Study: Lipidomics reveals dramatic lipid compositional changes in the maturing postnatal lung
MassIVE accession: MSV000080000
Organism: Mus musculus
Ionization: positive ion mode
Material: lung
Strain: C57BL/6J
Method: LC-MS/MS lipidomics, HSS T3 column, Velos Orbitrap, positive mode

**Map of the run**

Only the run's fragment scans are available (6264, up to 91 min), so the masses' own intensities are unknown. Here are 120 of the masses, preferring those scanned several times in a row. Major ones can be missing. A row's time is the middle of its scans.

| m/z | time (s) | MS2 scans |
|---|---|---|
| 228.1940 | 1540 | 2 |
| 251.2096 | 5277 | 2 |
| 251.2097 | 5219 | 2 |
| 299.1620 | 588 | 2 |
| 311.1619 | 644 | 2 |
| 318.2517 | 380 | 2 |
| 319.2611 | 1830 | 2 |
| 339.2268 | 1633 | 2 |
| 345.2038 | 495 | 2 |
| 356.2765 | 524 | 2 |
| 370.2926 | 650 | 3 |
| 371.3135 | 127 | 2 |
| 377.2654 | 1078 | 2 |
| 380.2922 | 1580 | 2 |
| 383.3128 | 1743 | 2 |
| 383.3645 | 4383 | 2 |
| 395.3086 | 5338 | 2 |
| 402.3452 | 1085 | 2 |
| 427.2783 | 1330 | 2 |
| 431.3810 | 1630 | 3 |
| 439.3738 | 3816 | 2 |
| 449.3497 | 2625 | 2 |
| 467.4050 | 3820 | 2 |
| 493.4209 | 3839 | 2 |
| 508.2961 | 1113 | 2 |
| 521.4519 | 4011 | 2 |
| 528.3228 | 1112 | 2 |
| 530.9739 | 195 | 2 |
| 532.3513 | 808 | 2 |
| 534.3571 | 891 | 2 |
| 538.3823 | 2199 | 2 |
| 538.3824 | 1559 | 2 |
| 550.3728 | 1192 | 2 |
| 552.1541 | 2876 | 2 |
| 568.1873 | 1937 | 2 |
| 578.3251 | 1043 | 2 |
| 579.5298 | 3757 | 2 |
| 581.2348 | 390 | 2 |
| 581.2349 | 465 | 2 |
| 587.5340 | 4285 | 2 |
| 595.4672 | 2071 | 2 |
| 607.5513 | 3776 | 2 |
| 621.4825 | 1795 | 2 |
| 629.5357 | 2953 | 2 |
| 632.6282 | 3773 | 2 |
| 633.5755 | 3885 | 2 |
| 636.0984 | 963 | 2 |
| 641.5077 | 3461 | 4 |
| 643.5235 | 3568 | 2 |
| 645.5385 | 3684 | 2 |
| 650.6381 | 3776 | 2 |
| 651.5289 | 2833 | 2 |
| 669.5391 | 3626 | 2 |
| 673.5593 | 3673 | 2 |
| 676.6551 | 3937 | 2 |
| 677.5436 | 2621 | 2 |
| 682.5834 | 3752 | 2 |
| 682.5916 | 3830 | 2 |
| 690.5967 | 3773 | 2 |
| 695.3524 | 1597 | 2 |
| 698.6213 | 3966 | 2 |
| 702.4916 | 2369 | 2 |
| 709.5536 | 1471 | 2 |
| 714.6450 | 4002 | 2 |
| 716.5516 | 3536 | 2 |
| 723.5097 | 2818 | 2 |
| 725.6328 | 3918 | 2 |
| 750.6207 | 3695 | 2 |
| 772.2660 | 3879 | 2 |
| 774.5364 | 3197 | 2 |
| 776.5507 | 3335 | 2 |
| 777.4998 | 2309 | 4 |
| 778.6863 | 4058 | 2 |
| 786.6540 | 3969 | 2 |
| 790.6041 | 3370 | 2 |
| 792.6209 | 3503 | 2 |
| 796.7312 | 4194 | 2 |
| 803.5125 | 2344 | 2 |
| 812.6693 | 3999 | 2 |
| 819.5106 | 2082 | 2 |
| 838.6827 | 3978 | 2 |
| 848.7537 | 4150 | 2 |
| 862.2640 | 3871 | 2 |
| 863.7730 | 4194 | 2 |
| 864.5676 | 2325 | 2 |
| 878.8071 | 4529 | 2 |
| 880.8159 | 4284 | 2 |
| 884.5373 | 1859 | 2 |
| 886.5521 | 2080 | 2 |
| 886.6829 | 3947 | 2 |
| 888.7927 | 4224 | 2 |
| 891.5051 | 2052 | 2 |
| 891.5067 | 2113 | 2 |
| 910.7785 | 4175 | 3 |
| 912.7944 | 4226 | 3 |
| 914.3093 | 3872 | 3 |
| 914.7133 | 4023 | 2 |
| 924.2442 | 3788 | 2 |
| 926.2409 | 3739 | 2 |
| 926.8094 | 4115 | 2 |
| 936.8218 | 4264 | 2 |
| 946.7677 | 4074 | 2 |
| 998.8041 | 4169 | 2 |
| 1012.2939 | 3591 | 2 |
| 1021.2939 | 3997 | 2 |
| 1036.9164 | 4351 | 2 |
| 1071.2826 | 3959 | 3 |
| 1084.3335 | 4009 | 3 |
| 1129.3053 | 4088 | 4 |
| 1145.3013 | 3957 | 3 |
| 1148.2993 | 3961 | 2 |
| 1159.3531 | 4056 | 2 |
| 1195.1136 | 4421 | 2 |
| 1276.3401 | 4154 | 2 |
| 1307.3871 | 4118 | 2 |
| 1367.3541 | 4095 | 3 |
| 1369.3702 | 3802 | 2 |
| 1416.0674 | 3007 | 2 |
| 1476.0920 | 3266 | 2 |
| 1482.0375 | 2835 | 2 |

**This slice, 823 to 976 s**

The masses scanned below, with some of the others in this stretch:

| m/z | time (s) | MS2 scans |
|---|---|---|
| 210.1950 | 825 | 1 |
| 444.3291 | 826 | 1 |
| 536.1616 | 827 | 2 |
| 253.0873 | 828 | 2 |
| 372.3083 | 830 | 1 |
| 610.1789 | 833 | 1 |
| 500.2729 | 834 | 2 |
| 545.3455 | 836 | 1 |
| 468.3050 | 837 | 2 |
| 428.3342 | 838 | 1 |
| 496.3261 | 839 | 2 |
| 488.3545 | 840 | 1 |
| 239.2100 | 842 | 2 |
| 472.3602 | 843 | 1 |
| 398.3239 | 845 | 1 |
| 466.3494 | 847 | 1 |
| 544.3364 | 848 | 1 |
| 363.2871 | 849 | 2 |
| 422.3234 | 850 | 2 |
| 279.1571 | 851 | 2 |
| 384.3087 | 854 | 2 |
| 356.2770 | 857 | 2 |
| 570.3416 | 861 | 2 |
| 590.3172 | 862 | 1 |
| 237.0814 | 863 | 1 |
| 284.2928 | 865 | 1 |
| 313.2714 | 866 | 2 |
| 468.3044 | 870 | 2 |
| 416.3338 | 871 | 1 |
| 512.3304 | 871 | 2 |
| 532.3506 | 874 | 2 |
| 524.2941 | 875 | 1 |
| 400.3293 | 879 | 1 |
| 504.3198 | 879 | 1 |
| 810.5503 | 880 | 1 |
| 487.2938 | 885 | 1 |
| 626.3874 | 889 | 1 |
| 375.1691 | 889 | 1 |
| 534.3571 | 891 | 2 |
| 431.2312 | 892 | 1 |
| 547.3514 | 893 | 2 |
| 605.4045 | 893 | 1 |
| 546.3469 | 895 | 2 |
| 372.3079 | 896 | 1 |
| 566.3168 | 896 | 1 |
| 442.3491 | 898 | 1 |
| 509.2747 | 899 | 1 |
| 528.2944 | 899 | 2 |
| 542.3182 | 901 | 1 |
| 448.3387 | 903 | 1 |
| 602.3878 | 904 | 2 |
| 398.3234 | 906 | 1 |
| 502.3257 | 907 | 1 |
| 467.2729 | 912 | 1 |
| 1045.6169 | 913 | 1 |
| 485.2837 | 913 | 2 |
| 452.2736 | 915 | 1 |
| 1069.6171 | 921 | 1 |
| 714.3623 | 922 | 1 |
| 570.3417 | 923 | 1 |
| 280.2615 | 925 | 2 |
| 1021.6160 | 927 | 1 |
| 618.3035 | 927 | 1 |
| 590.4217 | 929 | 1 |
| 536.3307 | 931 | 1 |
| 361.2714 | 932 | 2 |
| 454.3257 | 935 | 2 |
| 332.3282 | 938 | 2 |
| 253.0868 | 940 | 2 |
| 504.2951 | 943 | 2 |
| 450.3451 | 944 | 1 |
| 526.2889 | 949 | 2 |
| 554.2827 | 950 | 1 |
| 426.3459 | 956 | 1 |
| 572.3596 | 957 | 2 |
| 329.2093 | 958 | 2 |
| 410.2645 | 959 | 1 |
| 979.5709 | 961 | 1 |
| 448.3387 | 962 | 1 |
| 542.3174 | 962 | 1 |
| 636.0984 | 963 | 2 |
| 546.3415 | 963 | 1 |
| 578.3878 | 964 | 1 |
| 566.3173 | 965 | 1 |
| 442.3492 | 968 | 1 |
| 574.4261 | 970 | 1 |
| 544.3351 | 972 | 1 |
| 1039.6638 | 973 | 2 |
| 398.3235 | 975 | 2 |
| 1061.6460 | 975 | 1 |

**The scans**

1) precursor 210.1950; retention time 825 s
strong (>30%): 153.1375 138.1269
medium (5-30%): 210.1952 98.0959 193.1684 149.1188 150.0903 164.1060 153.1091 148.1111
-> Ion C12H24N3+, likely [M+H]+ of C12H23N3; structure open. Estimated probability 0.84.
Assigned peaks: 98.0959: C6H12N+; 138.1269: C9H16N+ (C3H8N2 lost); 149.1188: C10H15N+•; 153.1375: C9H17N2+ (C3H7N lost); 193.1684: C12H21N2+ (NH3 lost); 210.1952: C12H24N3+ precursor

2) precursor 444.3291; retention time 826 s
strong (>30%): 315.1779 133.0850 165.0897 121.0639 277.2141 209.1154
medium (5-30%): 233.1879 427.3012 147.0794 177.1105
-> [M+NH4]+ of C24H42O6, probably CC(C)(C)CC(C)(C)c1ccc(OCCOCCOCCOCCOCCO)cc1. Estimated probability 0.71. Class: Benzene and substituted derivatives.
Candidates for C24H42O6 [M+NH4]+, with the chance of each: CC(C)(C)CC(C)(C)c1ccc(OCCOCCOCCOCCOCCO)cc1, p=0.71; CCCCCC(C)(C)c1ccc(OCCOCCOCCOCCOCCO)cc1, p=0.04; none of these, p=0.25
Assigned peaks: 121.0639: C8H9O+; 147.0794: C10H11O+; 165.0897: C10H13O2+; 209.1154: C12H17O3+; 233.1879: C16H25O+ (*CCOc1ccc(C(C)(C)CC(C)(C)C)cc1); 315.1779: C16H27O6+ (*c1ccc(OCCOCCOCCOCCOCCO)cc1); 427.3012: C24H43O6+ (NH3 lost)

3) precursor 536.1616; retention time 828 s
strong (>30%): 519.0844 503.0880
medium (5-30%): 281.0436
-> Reads as siloxane background ion. A better scan would help confirm this. Estimated probability 0.93.

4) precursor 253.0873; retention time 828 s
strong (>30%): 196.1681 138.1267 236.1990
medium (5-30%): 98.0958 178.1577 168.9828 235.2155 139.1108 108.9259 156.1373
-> Fragments with one fitting formula: 139.1108 C9H15O+.

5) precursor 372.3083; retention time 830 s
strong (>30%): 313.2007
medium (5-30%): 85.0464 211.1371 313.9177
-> Ion formula probably C21H42NO4+. A better scan would help confirm this. Some main peaks are unassigned, so the spectrum may be mixed.

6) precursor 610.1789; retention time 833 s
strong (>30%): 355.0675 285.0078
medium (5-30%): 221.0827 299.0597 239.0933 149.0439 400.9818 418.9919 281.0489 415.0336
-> Reads as siloxane background ion. Estimated probability 0.95.

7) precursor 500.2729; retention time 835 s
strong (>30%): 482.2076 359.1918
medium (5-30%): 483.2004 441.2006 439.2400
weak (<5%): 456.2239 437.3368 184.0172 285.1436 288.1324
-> Ion formula probably C28H34N7O2+. Some main peaks are unassigned, so the spectrum may be mixed.

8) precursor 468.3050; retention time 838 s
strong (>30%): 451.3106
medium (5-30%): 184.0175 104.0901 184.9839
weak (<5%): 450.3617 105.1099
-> Ion formula probably C22H47NO7P+. A better scan would help confirm this. Some main peaks are unassigned, so the spectrum may be mixed.

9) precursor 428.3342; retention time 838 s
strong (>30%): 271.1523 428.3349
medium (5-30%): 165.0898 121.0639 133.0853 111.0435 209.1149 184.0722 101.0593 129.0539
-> Ion C24H46NO5+, likely [M+NH4]+ of C24H42O5; structure open. A better scan would help confirm this. Estimated probability 0.89.
Assigned peaks: 101.0593: C5H9O2+; 111.0435: C6H7O2+; 121.0639: C8H9O+; 129.0539: C6H9O3+; 165.0898: C10H13O2+; 271.1523: C14H23O5+; 428.3349: C24H46NO5+ precursor

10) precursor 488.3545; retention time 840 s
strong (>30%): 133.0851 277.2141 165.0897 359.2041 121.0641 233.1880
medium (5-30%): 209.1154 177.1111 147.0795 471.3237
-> [M+NH4]+ of C26H46O7, probably CC(C)(C)CC(C)(C)c1ccc(OCCOCCOCCOCCOCCOCCO)cc1. Estimated probability 0.72.
Candidates for C26H46O7 [M+NH4]+, with the chance of each: CC(C)(C)CC(C)(C)c1ccc(OCCOCCOCCOCCOCCOCCO)cc1, p=0.72; none of these, p=0.28
Assigned peaks: 121.0641: C8H9O+; 147.0795: C10H11O+; 165.0897: C10H13O2+; 209.1154: C12H17O3+; 233.1880: C16H25O+ (*CCOc1ccc(C(C)(C)CC(C)(C)C)cc1); 359.2041: C18H31O7+ (*c1ccc(OCCOCCOCCOCCOCCOCCO)cc1)

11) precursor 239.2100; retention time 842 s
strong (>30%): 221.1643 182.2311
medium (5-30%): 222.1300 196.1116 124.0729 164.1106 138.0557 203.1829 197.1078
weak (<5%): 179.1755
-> Ion formula C14H27N2O+; adduct and structure open. A better scan would help confirm this. Some main peaks are unassigned, so the spectrum may be mixed.

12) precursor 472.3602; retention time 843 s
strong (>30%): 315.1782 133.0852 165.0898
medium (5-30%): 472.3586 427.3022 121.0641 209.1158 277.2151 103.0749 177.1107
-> Ion C26H50NO6+, likely [M+NH4]+ of C26H46O6; structure open. Estimated probability 0.84. Class: Benzene and substituted derivatives.
Candidates for C26H46O6 [M+NH4]+, with the chance of each: CCOCCOCCOCCOCCOCCOc1ccc(C(C)(C)CC(C)(C)C)cc1, p=0.12; CCCCCCCC(C)(C)c1ccc(OCCOCCOCCOCCOCCO)cc1 (in silico), p=0.03; none of these, p=0.85
Assigned peaks: 103.0749: C5H11O2+; 121.0641: C8H9O+; 165.0898: C10H13O2+; 209.1158: C12H17O3+; 315.1782: C16H27O6+; 427.3022: C24H43O6+ (C2H7N lost); 472.3586: C26H50NO6+ precursor

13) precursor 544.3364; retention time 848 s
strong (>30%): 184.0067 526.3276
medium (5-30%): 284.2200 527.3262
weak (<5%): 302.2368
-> Tentative formulas, best first: C28H51NO7P+ 0.80. Top candidate: [M+H]+ of C28H50NO7P. Under C28H51NO7P+: assigned product ions: 526.3276 C28H49NO6P+, 284.2200 C16H30NO3+. Precursor loses H2O to 526.3276.

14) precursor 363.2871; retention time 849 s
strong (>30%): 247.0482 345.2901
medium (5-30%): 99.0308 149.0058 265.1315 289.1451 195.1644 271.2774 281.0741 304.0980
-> Ion formula C23H39O3+; adduct and structure open. A better scan would help confirm this. Some main peaks are unassigned, so the spectrum may be mixed.

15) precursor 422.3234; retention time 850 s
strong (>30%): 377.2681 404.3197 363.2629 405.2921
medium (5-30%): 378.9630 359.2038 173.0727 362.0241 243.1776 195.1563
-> Ion formula C25H44NO4+; adduct and structure open. A better scan would help confirm this.

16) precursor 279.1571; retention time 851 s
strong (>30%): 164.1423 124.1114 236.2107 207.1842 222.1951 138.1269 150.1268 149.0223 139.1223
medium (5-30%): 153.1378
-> Ion formula probably C16H23O4+.

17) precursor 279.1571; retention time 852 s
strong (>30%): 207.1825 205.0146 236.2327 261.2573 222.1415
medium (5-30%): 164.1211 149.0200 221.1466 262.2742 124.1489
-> Ion formula probably C16H23O4+. A better scan would help confirm this. Some main peaks are unassigned, so the spectrum may be mixed.

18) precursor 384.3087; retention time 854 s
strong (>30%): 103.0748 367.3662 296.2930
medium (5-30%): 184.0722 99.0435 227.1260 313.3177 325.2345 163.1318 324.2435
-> Fragments with one fitting formula: 163.1318 C8H19O3+, 103.0748 C5H11O2+, 99.0435 C5H7O2+.

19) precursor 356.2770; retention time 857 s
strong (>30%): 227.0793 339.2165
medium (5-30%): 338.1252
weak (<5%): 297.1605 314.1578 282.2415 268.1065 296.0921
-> Ion formula C20H38NO4+; adduct and structure open. A better scan would help confirm this. Some main peaks are unassigned, so the spectrum may be mixed.

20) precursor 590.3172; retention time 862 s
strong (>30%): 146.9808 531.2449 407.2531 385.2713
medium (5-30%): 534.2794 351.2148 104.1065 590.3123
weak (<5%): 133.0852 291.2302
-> Likely the lipid LPC 22:6 (C30H50NO7P, [M+Na]+). Estimated probability 0.76.
Assigned peaks: 104.1065: C5H14NO+; 146.9808: C2H5NaO4P+; 385.2713: C25H37O3+; 531.2449: C27H41NaO7P+ (C3H9N lost); 590.3123: C30H50NNaO7P+ precursor

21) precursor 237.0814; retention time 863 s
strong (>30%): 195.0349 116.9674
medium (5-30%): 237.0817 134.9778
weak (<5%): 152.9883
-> Reads as inorganic or metal-containing ion. Estimated probability 0.93.

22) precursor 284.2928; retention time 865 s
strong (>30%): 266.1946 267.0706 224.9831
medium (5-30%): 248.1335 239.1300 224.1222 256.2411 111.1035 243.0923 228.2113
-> Ion formula probably C18H38NO+. Some main peaks are unassigned, so the spectrum may be mixed.

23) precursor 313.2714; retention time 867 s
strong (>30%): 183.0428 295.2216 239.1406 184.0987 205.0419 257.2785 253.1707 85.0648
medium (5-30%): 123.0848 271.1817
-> Ion formula probably C19H37O3+. Some main peaks are unassigned, so the spectrum may be mixed.

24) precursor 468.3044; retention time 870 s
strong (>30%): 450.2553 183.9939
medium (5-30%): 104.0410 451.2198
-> Ion formula C22H47NO7P+; adduct and structure open. A better scan would help confirm this. Some main peaks are unassigned, so the spectrum may be mixed.

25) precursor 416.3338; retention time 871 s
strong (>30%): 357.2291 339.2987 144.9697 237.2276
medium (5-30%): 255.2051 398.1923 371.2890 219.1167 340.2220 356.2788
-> Ion formula probably C23H46NO5+. A better scan would help confirm this.

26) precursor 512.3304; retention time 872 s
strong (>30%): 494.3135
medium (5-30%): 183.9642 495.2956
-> Ion formula C24H51NO8P+; adduct and structure open. A better scan would help confirm this.

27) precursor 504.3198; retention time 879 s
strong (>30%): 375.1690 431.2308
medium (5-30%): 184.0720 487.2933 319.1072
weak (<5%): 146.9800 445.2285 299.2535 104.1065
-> Ion formula probably C29H47NO4P+. Estimated probability 0.59.
Assigned peaks: 184.0720: C5H15NO4P+; 319.1072: C17H20O4P+; 375.1690: C21H28O4P+; 431.2308: C25H36O4P+ (C4H11N lost); 487.2933: C29H44O4P+ (NH3 lost)

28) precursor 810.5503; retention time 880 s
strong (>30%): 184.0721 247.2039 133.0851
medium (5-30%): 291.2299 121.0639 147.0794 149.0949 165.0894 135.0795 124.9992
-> Fragments with one fitting formula: 135.0795 C9H11O+, 133.0851 C6H13O3+, 121.0639 C8H9O+. Possible markers: 133.0851 (polyethylene glycol unit).

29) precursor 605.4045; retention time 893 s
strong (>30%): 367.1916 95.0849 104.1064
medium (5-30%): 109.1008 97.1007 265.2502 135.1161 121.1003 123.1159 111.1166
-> Tentative formulas, best first: C41H53N2O2+ 0.12. Fragments with one fitting formula: 135.1161 C10H15+, 123.1159 C9H15+, 121.1003 C9H13+, 111.1166 C8H15+, 109.1008 C8H13+, 104.1064 C5H14NO+, 97.1007 C7H13+, 95.0849 C7H11+. Possible markers: 104.1064 (choline).

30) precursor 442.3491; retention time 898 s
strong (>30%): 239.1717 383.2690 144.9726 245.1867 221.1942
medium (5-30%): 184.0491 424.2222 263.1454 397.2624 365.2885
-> Ion formula probably C25H48NO5+. A better scan would help confirm this.

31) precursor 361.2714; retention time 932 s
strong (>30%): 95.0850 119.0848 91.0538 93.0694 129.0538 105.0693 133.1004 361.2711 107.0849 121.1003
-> Ion formula C23H37O3+; adduct and structure open. Estimated probability 1.00.
Assigned peaks: 91.0538: C7H7+; 93.0694: C7H9+; 95.0850: C7H11+; 105.0693: C8H9+; 107.0849: C8H11+; 119.0848: C9H11+; 121.1003: C9H13+; 129.0538: C6H9O3+; 133.1004: C10H13+; 361.2711: C23H37O3+ precursor

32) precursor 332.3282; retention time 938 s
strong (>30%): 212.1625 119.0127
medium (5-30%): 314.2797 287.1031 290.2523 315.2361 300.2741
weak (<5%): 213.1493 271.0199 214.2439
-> Ion formula probably C23H42N+. Some main peaks are unassigned, so the spectrum may be mixed.

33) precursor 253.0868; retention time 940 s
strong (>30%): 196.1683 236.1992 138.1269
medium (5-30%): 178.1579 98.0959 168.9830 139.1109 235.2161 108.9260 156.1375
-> Fragments with one fitting formula: 139.1109 C9H15O+.

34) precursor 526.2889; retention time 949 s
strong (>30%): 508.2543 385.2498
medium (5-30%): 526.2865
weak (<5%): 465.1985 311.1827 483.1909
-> Likely the lipid LPE 22:6 (C27H44NO7P, [M+H]+). A better scan would help confirm this. Estimated probability 0.75.
Assigned peaks: 508.2543: C27H41O7P+•; 526.2865: C27H45NO7P+ precursor

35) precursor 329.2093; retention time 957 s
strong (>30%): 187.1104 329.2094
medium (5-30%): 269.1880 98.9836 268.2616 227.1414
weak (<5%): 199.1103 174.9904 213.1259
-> Ion C21H29O3+, likely [M+H]+ of C21H28O3; structure open. Estimated probability 0.97. Class: Prenol lipids.
Candidates for C21H28O3 [M+H]+, with the chance of each: methyl 7-oxodehydroabietate, COC(=O)C1(C)CCCC2(C)c3ccc(C(C)C)cc3C(=O)CC12, p=0.49; COC(=O)C1(C)CCCC2(C)c3cc(O)c(C(C)C)cc3C=CC12, p=0.14; C=C(C)c1cc(O)cc2c1CCC1C(C)(C(=O)OC)CCCC21C, p=0.06; none of these, p=0.31
Assigned peaks: 187.1104: C13H15O+; 227.1414: C16H19O+; 269.1880: C19H25O+ (C2H4O2 lost); 329.2094: C21H29O3+ precursor

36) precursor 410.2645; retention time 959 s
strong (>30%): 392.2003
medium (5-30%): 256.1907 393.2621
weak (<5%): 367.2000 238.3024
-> Ion formula probably C19H41NO6P+. A better scan would help confirm this. Some main peaks are unassigned, so the spectrum may be mixed.

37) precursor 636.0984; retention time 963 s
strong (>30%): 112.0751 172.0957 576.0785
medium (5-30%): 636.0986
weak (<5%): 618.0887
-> Tentative formulas, best first: C23H26NO20+ 0.84. Under C23H26NO20+: assigned product ions: 576.0785 C21H22NO18+, 172.0957 C8H14NO3+, 112.0751 C6H10NO+. Precursor loses C2H4O2 to 576.0785.

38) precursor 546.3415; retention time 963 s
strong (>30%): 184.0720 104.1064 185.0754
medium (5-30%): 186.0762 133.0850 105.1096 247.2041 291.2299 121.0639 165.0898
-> Fragments with one fitting formula: 133.0850 C6H13O3+, 121.0639 C8H9O+, 104.1064 C5H14NO+. Possible markers: 104.1064 (choline).

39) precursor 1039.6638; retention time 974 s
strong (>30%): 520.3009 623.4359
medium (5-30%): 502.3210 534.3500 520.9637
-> Ion formula probably C52H101N2O14P2+. A better scan would help confirm this. Some main peaks are unassigned, so the spectrum may be mixed.

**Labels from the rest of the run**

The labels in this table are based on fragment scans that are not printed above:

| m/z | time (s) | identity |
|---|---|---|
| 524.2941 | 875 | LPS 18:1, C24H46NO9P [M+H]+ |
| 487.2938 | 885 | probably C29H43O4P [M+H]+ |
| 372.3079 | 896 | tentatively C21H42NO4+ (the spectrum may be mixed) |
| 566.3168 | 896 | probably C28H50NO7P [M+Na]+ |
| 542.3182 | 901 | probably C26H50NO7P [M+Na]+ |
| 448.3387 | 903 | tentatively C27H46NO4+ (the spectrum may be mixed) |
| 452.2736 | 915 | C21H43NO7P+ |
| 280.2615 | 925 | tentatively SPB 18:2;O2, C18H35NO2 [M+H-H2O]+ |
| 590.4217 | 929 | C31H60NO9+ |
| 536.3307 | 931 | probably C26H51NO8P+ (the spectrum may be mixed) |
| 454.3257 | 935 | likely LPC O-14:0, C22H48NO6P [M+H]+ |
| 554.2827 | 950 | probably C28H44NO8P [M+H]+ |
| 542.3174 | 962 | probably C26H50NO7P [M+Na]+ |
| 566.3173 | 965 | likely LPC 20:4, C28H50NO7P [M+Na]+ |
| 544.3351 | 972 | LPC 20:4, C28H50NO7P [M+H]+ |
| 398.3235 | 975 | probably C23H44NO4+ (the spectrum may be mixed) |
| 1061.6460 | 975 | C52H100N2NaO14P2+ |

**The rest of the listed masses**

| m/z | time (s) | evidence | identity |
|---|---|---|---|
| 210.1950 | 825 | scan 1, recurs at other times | probably C12H23N3 [M+H]+ (perhaps background, or a peak's tail) |
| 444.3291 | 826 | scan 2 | likely CC(C)(C)CC(C)(C)c1ccc(OCCOCCOCCOCCOCCO)cc1, C24H42O6 [M+NH4]+, usually a lab contaminant |
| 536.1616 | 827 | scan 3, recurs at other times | probably a siloxane background ion (perhaps background, or a peak's tail) |
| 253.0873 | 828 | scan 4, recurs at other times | unassigned (perhaps background, or a peak's tail) |
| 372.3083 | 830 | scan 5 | tentatively C21H42NO4+ (the spectrum may be mixed) |
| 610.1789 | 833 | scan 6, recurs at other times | probably a siloxane background ion (perhaps background, or a peak's tail) |
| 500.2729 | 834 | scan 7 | tentatively C28H34N7O2+ (the spectrum may be mixed) |
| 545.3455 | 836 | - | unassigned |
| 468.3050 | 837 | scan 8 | tentatively C22H47NO7P+ (the spectrum may be mixed) |
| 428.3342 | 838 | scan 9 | probably C24H42O5 [M+NH4]+ |
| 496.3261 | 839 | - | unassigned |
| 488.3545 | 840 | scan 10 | likely CC(C)(C)CC(C)(C)c1ccc(OCCOCCOCCOCCOCCOCCO)cc1, C26H46O7 [M+NH4]+, usually a lab contaminant |
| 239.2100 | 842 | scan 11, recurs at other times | probably C14H27N2O+ (the spectrum may be mixed) (perhaps background, or a peak's tail) |
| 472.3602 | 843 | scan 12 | probably C26H46O6 [M+NH4]+ |
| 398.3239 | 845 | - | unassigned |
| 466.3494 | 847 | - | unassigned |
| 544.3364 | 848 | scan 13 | unassigned |
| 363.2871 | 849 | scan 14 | probably C23H39O3+ (the spectrum may be mixed) |
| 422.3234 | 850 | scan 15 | probably C25H44NO4+ |
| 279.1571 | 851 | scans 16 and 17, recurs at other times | tentatively C16H23O4+ (perhaps background, or a peak's tail) |
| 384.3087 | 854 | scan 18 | unassigned |
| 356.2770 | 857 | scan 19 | probably C20H38NO4+ (the spectrum may be mixed) |
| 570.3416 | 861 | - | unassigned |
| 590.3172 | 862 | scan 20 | likely LPC 22:6, C30H50NO7P [M+Na]+ |
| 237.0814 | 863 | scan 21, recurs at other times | probably an inorganic or metal-containing ion (perhaps background, or a peak's tail) |
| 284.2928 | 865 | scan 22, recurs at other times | tentatively C18H38NO+ (the spectrum may be mixed) (perhaps background, or a peak's tail) |
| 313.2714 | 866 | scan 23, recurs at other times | tentatively C19H37O3+ (the spectrum may be mixed) (perhaps background, or a peak's tail) |
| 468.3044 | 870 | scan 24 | probably C22H47NO7P+ (the spectrum may be mixed) |
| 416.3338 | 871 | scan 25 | tentatively C23H46NO5+ |
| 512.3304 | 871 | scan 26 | probably C24H51NO8P+ |
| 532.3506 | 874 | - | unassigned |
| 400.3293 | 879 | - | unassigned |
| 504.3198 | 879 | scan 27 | tentatively C29H47NO4P+ |
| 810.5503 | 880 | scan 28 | unassigned |
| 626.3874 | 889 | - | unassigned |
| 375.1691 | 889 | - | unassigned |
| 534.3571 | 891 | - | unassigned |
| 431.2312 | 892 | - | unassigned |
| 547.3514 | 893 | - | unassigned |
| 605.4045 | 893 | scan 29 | unassigned |
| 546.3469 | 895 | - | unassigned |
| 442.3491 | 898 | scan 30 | tentatively C25H48NO5+ |
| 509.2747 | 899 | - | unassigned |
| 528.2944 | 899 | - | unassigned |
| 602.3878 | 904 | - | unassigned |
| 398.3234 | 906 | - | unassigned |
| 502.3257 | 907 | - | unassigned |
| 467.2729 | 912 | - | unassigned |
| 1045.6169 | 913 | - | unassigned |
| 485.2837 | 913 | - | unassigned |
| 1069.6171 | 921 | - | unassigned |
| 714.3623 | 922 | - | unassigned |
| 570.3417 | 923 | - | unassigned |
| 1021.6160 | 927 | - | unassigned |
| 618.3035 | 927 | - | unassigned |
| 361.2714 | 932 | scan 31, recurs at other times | C23H37O3+ (perhaps background, or a peak's tail) |
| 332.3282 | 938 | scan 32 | tentatively C23H42N+ (the spectrum may be mixed) |
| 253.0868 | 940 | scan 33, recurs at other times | unassigned (perhaps background, or a peak's tail) |
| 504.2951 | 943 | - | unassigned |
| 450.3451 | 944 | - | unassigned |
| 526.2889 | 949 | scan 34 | likely LPE 22:6, C27H44NO7P [M+H]+ |
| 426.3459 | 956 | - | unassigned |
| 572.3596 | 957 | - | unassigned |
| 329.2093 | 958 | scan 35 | probably C21H28O3 [M+H]+ |
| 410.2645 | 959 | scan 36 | tentatively C19H41NO6P+ (the spectrum may be mixed) |
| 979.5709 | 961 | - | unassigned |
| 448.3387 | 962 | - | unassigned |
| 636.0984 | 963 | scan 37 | unassigned |
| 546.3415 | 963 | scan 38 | unassigned |
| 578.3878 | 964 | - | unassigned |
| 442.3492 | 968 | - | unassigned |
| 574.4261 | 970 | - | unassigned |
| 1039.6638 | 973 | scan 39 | tentatively C52H101N2O14P2+ (the spectrum may be mixed) |